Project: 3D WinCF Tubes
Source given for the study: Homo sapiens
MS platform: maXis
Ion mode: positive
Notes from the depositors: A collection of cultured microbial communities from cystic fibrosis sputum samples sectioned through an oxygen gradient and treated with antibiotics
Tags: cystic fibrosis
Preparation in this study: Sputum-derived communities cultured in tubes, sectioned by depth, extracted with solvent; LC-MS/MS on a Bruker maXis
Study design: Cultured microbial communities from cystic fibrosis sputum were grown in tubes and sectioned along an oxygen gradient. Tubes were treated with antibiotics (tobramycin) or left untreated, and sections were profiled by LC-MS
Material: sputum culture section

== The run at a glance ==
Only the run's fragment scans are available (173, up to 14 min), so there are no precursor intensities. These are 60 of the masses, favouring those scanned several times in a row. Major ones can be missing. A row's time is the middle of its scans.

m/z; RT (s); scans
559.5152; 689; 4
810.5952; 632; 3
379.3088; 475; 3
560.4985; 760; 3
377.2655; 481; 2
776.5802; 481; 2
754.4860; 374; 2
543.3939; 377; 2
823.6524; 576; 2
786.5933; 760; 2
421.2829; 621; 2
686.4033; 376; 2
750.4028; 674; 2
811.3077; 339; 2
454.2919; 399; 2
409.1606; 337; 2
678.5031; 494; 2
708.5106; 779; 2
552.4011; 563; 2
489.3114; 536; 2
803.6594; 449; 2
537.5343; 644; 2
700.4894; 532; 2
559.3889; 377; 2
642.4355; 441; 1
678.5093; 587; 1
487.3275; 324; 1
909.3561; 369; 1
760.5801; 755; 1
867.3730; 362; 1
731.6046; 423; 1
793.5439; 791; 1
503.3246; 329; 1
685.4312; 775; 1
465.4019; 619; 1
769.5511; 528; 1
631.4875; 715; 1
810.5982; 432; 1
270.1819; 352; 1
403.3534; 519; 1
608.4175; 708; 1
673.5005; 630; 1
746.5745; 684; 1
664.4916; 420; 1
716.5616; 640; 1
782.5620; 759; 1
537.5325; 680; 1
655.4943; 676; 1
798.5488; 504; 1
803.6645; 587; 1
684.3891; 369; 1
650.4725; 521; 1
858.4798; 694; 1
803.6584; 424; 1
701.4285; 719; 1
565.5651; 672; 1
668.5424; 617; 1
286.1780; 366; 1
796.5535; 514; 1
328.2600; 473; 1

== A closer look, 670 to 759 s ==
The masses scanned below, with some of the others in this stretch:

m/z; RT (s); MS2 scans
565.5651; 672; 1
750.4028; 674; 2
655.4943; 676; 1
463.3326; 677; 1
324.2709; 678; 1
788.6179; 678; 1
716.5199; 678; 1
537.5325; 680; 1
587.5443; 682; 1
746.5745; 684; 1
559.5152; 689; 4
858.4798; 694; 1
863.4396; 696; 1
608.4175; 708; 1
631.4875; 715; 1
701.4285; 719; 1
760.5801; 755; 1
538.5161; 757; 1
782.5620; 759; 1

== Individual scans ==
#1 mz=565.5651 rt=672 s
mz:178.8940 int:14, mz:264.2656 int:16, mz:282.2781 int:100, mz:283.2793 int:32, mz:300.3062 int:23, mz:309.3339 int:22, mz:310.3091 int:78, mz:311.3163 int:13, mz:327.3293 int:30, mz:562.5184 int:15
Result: The ion is C36H73N2O2+. This scan alone may not settle the call.

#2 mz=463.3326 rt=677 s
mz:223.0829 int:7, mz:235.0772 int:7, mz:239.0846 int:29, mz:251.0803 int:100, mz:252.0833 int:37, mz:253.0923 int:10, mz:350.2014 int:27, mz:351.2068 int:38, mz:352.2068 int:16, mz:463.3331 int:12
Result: Likely formula C30H42N2O2 ([M+H]+, ion C30H43N2O2+). This scan alone may not settle the call.
Peak assignments:
- 239.0846 = C19H11+
- 251.0803 = C15H11N2O2+
- 351.2068 = C22H27N2O2+
- 463.3331 = precursor
Chance of each structure for C30H42N2O2 [M+H]+:
- 27% 1,4-bis(octylamino)anthracene-9,10-dione, CCCCCCCCNc1ccc(NCCCCCCCC)c2c1C(=O)c1ccccc1C2=O
- 7% 1,4-bis(2-ethylhexylamino)anthracene-9,10-dione, CCCCC(CC)CNc1ccc(NCC(CC)CCCC)c2c1C(=O)c1ccccc1C2=O
- 66% none of these

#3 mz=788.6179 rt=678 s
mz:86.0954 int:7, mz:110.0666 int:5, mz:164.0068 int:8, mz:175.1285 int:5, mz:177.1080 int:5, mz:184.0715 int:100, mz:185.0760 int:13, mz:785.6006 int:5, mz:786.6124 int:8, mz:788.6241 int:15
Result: phosphatidylcholine; PC 36:1; C44H86NO8P; [M+H]+.
Peak assignments:
- 86.0954 = C5H12N+

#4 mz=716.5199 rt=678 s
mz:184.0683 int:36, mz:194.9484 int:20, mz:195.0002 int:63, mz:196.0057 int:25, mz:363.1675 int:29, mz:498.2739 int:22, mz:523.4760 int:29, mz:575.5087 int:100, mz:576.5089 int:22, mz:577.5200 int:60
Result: Tentative composition C39H75NO8P+.

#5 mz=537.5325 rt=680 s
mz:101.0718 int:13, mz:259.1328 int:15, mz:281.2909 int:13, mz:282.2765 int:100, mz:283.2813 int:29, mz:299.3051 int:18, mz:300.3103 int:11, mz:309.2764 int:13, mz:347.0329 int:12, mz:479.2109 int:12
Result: Tentative composition C34H69N2O2+. This scan alone may not settle the call.
Peak assignments:
- 101.0718 = C4H9N2O+
- 282.2765 = C18H36NO+
- 299.3051 = C18H39N2O+
- 309.2764 = C20H37O2+
Chance of each structure for C34H68N2O2 [M+H]+:
- 24% N-[2-(hexadecanoylamino)ethyl]hexadecanamide, CCCCCCCCCCCCCCCC(=O)NCCNC(=O)CCCCCCCCCCCCCCC
- 76% none of these

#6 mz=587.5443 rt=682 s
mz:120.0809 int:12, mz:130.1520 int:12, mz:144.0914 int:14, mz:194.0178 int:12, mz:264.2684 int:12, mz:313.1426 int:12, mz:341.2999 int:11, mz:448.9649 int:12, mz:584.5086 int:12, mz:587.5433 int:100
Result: Tentative composition C36H72N2NaO2+. Another ion of the same compound would help confirm this.

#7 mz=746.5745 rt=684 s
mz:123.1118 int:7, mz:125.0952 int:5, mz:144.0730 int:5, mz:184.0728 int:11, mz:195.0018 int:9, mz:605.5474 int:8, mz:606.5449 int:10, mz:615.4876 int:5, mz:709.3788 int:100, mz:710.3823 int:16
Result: Tentative composition C41H81NO8P+. This scan alone may not settle the call. Much of the strong signal is not assigned to this ion.

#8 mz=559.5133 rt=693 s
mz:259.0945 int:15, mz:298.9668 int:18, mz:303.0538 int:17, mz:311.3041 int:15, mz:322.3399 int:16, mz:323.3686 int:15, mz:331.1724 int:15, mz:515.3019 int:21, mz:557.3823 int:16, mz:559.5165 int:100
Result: Tentative composition C34H68N2NaO2+. Another ion of the same compound would help confirm this.

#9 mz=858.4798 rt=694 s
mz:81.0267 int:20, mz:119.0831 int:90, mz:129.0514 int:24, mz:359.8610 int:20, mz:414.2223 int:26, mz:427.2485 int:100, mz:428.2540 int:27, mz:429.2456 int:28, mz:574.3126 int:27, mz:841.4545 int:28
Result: Precursor loses NH3 to 841.4545. Formula: undetermined. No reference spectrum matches.

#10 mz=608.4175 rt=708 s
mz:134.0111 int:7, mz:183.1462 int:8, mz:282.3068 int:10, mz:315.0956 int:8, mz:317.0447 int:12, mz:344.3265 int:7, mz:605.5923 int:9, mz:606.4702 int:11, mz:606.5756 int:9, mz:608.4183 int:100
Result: Tentative composition C38H55N3NaO2+. Another ion of the same compound would help confirm this.

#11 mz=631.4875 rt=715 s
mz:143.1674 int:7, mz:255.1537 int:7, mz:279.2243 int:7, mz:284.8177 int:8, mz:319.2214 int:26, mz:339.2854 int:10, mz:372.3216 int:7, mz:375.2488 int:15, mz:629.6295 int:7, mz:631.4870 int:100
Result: Tentative composition C37H68NaO6+. Another ion of the same compound would help confirm this.

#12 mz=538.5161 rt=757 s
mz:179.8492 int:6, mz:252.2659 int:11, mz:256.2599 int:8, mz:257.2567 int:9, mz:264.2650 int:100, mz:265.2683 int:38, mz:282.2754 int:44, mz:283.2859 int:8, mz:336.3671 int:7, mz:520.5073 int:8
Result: Fragments are those of a ceramide. Mass fits Cer 18:1;O2/16:0, C34H67NO3, as [M+H]+.
Peak assignments:
- 252.2659 = C17H34N+
- 520.5073 = C34H66NO2+

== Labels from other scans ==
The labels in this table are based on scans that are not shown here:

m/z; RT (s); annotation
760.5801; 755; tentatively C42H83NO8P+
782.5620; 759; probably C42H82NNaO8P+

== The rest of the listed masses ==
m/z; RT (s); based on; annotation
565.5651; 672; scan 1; probably C36H73N2O2+
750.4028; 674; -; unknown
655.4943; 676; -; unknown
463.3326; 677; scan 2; probably C30H42N2O2 [M+H]+
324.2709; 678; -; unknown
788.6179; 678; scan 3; PC 36:1, C44H86NO8P [M+H]+
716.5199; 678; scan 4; tentatively C39H75NO8P+
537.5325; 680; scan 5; tentatively C34H69N2O2+
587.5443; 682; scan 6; tentatively C36H72N2NaO2+
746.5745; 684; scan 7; tentatively C41H81NO8P+ (the spectrum may be mixed)
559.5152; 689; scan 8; tentatively C34H68N2NaO2+
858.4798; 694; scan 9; unknown
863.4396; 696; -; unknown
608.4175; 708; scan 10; tentatively C38H55N3NaO2+
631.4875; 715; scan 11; tentatively C37H68NaO6+
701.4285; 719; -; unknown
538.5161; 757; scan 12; Cer 18:1;O2/16:0, C34H67NO3 [M+H]+